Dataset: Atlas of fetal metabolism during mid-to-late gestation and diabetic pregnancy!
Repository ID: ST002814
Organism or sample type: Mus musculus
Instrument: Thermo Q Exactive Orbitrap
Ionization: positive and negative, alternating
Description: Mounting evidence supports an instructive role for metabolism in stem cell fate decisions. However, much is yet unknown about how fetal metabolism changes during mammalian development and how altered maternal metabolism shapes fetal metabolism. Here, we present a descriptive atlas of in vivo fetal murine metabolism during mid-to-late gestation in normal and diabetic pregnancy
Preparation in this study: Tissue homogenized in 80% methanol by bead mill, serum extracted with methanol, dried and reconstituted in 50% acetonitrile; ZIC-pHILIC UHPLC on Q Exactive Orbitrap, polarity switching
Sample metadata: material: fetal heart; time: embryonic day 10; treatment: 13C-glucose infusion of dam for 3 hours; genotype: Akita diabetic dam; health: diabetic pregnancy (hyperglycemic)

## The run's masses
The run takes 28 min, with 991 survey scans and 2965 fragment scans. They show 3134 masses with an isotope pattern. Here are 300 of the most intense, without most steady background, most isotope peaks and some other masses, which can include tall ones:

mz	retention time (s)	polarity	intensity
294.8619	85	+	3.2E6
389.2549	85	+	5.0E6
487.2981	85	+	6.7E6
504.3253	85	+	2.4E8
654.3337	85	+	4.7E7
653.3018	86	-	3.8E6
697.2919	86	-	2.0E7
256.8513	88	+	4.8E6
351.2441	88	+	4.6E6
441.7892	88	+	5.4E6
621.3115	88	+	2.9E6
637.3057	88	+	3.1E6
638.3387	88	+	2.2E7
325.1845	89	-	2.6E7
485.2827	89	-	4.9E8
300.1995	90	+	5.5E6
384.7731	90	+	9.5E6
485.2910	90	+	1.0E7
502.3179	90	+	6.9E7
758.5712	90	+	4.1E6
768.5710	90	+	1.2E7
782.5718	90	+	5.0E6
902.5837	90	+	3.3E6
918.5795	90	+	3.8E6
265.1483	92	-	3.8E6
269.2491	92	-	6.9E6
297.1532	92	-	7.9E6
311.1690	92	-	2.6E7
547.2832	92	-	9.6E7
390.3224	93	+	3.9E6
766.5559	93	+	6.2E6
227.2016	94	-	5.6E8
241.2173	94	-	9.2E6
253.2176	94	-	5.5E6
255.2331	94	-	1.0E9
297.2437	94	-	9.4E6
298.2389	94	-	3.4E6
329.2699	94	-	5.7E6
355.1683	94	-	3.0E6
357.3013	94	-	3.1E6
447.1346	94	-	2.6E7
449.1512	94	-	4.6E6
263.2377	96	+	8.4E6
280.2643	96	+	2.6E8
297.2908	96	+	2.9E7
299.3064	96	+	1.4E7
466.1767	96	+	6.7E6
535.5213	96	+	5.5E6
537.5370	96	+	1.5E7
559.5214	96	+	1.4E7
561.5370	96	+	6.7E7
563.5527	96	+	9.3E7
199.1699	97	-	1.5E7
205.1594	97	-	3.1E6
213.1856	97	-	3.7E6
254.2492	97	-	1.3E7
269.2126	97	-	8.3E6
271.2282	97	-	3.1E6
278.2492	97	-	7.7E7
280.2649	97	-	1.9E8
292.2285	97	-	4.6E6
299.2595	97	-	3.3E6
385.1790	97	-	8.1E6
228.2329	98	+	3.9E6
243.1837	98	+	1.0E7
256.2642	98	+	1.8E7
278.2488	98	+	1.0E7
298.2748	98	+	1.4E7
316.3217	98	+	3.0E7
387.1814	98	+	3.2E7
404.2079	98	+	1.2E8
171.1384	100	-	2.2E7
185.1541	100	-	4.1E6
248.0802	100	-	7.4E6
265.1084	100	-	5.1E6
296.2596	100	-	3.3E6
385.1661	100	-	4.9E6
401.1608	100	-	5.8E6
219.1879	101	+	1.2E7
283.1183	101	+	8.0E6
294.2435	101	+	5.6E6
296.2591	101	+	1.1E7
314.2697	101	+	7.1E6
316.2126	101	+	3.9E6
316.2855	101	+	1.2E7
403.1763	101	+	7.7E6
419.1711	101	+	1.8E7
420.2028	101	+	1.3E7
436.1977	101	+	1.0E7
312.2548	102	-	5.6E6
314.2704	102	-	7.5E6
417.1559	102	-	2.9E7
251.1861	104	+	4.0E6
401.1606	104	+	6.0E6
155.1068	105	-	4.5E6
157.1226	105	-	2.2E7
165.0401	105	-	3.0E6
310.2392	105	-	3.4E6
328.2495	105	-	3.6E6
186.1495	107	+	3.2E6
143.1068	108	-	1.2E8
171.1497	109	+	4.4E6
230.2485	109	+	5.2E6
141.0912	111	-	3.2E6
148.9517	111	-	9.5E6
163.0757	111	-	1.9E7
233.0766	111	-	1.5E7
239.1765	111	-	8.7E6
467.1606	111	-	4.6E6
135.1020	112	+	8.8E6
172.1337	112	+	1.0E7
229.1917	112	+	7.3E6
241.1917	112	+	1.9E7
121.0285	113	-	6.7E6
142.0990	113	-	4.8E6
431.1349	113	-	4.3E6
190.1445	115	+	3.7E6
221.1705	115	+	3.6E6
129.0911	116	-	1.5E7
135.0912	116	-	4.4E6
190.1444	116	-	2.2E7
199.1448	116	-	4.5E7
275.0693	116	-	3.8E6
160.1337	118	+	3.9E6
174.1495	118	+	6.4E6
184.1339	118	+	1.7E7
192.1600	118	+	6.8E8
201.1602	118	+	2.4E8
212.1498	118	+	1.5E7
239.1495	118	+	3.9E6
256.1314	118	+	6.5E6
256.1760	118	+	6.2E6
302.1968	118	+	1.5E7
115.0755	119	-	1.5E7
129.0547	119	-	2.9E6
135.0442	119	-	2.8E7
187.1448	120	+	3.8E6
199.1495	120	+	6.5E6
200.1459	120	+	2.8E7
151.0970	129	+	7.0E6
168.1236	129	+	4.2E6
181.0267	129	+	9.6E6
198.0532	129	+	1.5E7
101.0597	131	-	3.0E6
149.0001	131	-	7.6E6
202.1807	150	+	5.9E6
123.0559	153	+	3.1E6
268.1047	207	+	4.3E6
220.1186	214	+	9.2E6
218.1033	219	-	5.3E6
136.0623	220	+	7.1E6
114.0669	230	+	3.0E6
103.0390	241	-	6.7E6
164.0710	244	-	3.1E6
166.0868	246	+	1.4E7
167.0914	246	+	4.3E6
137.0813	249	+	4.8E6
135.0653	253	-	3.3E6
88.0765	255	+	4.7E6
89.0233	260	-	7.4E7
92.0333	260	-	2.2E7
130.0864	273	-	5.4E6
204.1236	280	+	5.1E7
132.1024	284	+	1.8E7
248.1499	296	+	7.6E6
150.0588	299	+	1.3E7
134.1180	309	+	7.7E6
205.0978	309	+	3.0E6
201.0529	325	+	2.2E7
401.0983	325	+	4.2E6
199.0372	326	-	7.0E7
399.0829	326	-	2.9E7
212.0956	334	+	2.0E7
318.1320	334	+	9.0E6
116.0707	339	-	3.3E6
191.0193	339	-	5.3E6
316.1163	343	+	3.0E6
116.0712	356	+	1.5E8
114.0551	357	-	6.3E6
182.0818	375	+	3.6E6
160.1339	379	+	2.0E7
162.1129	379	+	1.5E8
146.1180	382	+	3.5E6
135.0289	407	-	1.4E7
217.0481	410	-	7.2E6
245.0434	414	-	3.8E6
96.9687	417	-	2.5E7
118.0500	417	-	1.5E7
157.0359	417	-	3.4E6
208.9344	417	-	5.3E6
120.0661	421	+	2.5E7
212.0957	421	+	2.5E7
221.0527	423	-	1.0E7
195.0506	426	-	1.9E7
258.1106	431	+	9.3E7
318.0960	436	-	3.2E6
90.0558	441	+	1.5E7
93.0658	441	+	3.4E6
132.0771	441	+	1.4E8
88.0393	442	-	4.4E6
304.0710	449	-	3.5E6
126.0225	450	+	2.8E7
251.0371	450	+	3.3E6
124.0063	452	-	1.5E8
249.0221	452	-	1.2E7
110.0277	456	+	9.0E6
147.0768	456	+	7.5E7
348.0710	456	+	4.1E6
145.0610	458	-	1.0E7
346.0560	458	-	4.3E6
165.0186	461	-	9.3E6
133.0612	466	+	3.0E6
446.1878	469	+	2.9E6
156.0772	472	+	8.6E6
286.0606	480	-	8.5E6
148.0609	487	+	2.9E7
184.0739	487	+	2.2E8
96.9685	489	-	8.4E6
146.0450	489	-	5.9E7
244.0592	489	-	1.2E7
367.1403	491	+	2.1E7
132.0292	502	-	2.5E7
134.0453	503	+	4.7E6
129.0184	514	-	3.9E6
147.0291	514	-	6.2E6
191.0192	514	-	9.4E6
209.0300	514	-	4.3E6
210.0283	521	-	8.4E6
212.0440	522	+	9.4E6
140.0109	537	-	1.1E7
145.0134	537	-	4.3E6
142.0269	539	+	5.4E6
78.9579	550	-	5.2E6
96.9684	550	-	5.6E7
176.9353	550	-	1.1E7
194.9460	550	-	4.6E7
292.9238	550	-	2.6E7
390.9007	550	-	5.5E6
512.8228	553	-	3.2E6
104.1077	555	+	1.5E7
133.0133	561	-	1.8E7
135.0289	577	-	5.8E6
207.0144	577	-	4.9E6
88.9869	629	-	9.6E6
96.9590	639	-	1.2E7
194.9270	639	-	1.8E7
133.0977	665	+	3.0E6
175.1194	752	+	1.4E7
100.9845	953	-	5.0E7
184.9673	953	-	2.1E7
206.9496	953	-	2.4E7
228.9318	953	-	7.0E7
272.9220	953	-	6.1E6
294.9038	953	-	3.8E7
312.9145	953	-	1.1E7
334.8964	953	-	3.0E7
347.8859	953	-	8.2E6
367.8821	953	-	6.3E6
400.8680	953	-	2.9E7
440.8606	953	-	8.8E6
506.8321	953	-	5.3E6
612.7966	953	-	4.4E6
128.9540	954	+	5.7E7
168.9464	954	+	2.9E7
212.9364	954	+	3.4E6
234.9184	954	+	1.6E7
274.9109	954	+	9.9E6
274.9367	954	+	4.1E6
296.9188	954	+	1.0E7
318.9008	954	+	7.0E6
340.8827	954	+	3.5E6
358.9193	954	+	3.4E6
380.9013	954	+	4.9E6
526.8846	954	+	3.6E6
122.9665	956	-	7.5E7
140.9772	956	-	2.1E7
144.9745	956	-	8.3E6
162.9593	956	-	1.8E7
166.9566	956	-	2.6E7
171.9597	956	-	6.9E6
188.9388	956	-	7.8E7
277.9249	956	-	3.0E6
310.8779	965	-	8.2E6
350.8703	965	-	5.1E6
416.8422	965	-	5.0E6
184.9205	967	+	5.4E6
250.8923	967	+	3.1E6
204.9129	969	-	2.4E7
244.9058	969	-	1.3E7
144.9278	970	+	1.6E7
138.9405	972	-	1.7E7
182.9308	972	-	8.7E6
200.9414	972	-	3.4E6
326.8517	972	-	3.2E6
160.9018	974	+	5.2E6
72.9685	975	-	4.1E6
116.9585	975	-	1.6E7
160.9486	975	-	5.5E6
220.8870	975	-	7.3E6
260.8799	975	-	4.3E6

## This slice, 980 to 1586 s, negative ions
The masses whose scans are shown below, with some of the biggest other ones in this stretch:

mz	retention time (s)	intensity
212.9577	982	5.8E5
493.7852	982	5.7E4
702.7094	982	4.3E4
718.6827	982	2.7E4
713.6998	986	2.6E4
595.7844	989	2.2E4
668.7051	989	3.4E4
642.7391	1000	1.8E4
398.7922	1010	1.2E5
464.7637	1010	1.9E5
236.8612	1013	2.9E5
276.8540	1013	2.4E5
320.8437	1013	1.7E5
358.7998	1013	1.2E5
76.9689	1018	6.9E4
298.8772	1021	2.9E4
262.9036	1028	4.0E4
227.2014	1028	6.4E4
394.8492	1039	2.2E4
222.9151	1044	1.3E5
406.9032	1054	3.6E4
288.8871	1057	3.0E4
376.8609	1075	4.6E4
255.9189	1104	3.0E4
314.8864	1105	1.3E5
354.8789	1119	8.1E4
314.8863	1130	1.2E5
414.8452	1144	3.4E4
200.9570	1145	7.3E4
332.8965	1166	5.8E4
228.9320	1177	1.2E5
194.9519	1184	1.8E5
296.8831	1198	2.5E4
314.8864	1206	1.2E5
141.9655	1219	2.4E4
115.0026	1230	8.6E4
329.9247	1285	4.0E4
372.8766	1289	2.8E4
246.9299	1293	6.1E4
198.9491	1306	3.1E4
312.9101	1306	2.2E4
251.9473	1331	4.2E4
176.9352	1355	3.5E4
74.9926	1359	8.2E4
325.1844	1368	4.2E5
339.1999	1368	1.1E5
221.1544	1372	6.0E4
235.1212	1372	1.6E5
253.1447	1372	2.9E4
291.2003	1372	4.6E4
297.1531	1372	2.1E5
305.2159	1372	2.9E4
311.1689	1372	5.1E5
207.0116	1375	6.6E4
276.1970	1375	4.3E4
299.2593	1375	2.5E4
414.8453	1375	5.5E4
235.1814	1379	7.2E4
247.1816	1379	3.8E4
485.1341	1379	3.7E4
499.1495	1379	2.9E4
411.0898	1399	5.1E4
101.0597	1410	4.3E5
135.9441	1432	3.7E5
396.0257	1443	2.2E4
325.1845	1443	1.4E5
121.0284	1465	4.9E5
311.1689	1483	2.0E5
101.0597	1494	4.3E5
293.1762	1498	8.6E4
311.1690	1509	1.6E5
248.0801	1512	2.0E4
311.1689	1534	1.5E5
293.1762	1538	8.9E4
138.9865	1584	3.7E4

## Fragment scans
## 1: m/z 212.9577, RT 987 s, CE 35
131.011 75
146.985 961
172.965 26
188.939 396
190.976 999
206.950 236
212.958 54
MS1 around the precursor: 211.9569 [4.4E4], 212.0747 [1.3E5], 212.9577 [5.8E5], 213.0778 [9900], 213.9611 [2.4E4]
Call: Likely inorganic or metal-containing ion. (p = 0.65)

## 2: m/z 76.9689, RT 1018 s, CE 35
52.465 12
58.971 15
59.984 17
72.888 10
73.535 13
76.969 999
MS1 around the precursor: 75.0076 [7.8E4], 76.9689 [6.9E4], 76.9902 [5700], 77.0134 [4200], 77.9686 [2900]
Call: Likely inorganic or metal-containing ion. (p = 0.80)

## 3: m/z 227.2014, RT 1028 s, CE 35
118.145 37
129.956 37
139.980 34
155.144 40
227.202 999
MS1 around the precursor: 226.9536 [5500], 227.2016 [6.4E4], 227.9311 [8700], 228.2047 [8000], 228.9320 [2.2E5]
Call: Ion formula probably C14H27O2-.

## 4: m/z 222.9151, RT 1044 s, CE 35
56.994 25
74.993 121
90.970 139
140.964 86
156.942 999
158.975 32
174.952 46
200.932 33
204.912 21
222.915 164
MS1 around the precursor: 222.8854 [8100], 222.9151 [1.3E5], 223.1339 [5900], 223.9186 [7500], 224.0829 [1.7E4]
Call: Likely inorganic or metal-containing ion. (p = 0.80)

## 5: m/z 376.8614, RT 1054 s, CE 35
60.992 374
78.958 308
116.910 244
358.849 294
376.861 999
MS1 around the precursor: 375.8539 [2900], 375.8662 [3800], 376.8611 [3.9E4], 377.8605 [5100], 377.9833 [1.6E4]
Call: Likely inorganic or metal-containing ion. (p = 0.65)

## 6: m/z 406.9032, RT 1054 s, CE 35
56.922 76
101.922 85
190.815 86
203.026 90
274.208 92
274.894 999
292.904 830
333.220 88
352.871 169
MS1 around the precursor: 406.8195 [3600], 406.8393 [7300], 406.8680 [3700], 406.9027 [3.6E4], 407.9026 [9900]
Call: Likely inorganic or metal-containing ion. (p = 0.80)

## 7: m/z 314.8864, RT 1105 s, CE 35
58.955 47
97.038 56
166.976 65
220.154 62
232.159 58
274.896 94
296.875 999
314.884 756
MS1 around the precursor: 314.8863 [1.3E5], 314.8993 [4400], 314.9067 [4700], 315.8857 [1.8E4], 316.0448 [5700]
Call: Likely inorganic or metal-containing ion. (p = 0.65)

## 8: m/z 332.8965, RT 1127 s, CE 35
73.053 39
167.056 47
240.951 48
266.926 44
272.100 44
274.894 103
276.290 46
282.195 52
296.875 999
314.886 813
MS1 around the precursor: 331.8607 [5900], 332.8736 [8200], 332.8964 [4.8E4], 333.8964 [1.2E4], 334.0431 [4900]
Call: Likely inorganic or metal-containing ion. (p = 0.80)

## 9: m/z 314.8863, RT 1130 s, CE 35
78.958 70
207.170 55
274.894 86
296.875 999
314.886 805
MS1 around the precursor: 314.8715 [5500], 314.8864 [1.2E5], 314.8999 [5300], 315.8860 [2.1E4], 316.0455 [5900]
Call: Likely inorganic or metal-containing ion. This scan alone may not settle the call. (p = 0.78)

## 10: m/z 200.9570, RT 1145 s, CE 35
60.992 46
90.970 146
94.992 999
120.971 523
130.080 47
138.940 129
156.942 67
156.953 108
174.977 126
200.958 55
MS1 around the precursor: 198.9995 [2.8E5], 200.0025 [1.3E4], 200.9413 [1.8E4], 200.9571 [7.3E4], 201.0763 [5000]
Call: Likely inorganic or metal-containing ion. (p = 0.80)

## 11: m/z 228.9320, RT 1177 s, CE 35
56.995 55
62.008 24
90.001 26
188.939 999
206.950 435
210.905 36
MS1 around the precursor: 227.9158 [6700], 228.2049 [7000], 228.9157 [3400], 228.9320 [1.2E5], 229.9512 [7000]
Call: Likely inorganic or metal-containing ion. (p = 0.80)

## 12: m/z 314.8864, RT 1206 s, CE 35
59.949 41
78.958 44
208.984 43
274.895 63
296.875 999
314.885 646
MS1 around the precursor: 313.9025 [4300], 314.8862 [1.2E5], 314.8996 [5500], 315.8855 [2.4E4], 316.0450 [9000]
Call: Likely inorganic or metal-containing ion. This scan alone may not settle the call. (p = 0.78)

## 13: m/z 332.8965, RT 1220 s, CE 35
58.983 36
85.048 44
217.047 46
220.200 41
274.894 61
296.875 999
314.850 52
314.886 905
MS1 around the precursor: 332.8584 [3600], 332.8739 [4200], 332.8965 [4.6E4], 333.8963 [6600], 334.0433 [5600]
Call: Likely inorganic or metal-containing ion. (p = 0.80)

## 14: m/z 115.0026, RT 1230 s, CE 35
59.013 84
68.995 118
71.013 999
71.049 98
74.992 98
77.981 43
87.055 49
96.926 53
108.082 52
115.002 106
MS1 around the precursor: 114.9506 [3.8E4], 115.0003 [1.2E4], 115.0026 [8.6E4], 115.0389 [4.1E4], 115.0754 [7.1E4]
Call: Neutral losses: CO2 to 71.013. The spectrum may be mixed.

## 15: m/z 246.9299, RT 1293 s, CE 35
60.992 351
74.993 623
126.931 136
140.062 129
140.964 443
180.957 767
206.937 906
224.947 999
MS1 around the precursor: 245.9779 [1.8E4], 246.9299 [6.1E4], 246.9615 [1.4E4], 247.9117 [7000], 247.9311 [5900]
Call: Likely inorganic or metal-containing ion. (p = 0.80)

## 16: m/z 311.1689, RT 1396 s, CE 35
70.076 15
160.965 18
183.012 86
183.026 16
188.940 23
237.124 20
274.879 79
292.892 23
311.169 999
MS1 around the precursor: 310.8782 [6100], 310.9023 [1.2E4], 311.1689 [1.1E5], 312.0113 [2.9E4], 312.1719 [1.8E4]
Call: Likely formula C17H28O3S ([M-H]-, ion C17H27O3S-).

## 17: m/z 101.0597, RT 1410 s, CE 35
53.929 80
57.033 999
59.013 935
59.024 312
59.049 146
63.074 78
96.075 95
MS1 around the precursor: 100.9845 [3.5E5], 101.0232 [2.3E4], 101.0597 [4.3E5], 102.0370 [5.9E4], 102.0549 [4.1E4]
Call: Neutral losses: C2H2O to 59.049, C3H6 to 59.013.

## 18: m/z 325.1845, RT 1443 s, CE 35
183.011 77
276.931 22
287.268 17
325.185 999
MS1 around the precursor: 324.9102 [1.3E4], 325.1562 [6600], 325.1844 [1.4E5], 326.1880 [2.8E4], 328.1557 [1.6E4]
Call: Ion formula probably C18H29O3S-.

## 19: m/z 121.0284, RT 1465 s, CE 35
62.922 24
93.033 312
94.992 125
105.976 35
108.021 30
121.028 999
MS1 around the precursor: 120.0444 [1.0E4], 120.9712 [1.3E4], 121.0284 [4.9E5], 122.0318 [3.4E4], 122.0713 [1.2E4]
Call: Neutral losses: CO to 93.033. Small ions: 108.021 C4H2N3O-.

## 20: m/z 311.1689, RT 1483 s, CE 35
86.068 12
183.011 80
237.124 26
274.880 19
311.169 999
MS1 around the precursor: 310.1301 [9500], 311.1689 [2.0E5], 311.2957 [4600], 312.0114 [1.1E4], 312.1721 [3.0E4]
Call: Ion formula probably C17H27O3S-.

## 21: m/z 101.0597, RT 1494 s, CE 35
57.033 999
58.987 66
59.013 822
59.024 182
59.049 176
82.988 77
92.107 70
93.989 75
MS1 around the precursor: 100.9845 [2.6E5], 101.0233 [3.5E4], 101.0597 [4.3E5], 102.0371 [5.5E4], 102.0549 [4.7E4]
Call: Neutral losses: C2H2O to 59.049, C3H6 to 59.013.

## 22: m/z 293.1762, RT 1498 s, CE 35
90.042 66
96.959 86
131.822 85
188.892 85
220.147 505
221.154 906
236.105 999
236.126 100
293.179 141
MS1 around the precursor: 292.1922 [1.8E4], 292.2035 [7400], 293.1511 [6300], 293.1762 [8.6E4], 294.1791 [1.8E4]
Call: Ion formula probably C17H25O4-. The call may need more than this one scan.

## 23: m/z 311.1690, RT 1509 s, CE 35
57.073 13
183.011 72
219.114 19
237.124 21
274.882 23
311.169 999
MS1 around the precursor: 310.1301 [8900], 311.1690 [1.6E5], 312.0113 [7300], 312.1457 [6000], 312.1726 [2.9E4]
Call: Ion formula probably C17H27O3S-.

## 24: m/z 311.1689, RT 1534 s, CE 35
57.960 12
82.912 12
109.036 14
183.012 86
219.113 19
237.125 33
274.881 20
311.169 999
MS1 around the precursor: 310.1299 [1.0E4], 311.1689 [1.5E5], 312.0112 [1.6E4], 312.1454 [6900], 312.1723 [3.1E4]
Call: Ion formula probably C17H27O3S-. This scan alone may not settle the call.

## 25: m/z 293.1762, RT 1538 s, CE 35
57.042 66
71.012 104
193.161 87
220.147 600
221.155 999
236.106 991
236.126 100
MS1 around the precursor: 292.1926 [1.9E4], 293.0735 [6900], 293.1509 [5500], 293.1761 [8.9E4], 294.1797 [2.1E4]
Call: Ion formula probably C17H25O4-. The call may need more than this one scan.

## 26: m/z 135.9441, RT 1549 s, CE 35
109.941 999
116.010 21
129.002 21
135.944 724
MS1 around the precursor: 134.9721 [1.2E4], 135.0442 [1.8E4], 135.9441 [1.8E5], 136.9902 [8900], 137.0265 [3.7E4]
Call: Likely inorganic or metal-containing ion. (p = 0.65)

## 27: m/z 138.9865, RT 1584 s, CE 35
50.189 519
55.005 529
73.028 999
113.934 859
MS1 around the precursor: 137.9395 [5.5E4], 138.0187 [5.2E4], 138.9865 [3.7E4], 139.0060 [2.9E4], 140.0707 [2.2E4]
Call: Ion formula probably C6H3O2S-. Some main peaks are unassigned, so the spectrum may be mixed. The spectrum may be mixed.

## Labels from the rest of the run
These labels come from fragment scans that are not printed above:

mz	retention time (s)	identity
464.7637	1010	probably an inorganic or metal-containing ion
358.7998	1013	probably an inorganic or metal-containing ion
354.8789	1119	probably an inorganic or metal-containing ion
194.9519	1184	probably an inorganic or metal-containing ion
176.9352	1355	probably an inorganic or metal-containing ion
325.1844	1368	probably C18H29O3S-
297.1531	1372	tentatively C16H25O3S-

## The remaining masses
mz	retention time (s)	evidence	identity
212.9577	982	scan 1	probably an inorganic or metal-containing ion
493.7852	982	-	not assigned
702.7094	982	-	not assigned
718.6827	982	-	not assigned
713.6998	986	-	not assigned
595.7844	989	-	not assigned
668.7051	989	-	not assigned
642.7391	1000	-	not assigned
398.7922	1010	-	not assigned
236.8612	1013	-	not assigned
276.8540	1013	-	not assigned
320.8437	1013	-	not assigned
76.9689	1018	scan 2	probably an inorganic or metal-containing ion
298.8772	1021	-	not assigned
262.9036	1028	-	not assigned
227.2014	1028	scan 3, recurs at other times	tentatively C14H27O2- (perhaps background, or a peak's tail)
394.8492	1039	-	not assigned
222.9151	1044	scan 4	probably an inorganic or metal-containing ion
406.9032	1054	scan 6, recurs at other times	probably an inorganic or metal-containing ion (perhaps background, or a peak's tail)
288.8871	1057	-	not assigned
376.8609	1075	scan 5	probably an inorganic or metal-containing ion
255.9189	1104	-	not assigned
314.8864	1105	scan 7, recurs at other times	probably an inorganic or metal-containing ion (perhaps background, or a peak's tail)
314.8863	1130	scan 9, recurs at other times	probably an inorganic or metal-containing ion (perhaps background, or a peak's tail)
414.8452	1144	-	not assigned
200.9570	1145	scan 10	probably an inorganic or metal-containing ion
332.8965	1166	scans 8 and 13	probably an inorganic or metal-containing ion
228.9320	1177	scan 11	probably an inorganic or metal-containing ion
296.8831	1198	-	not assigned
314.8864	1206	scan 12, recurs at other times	probably an inorganic or metal-containing ion (perhaps background, or a peak's tail)
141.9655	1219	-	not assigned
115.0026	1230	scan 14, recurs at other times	not assigned (perhaps background, or a peak's tail)
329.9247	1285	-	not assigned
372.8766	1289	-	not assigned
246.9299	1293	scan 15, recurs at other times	probably an inorganic or metal-containing ion (perhaps background, or a peak's tail)
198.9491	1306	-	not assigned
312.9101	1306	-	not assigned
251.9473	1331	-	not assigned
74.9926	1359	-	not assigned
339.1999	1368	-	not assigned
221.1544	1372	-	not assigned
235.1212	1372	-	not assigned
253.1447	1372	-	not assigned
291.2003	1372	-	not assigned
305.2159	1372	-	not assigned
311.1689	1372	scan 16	probably C17H28O3S [M-H]-
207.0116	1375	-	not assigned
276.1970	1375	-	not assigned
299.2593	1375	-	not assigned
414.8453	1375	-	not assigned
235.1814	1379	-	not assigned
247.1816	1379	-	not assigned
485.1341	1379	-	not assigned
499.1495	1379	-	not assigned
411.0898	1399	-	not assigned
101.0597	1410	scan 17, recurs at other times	not assigned (perhaps background, or a peak's tail)
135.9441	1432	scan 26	probably an inorganic or metal-containing ion
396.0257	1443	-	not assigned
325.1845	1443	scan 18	tentatively C18H29O3S-
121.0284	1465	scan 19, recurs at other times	not assigned (perhaps background, or a peak's tail)
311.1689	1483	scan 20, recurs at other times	tentatively C17H27O3S- (perhaps background, or a peak's tail)
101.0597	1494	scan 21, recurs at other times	not assigned (perhaps background, or a peak's tail)
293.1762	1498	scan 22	tentatively C17H25O4-
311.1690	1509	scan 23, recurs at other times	tentatively C17H27O3S- (perhaps background, or a peak's tail)
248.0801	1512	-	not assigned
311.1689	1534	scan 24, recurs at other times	tentatively C17H27O3S- (perhaps background, or a peak's tail)
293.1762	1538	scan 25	tentatively C17H25O4-
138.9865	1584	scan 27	tentatively C6H3O2S- (the spectrum may be mixed)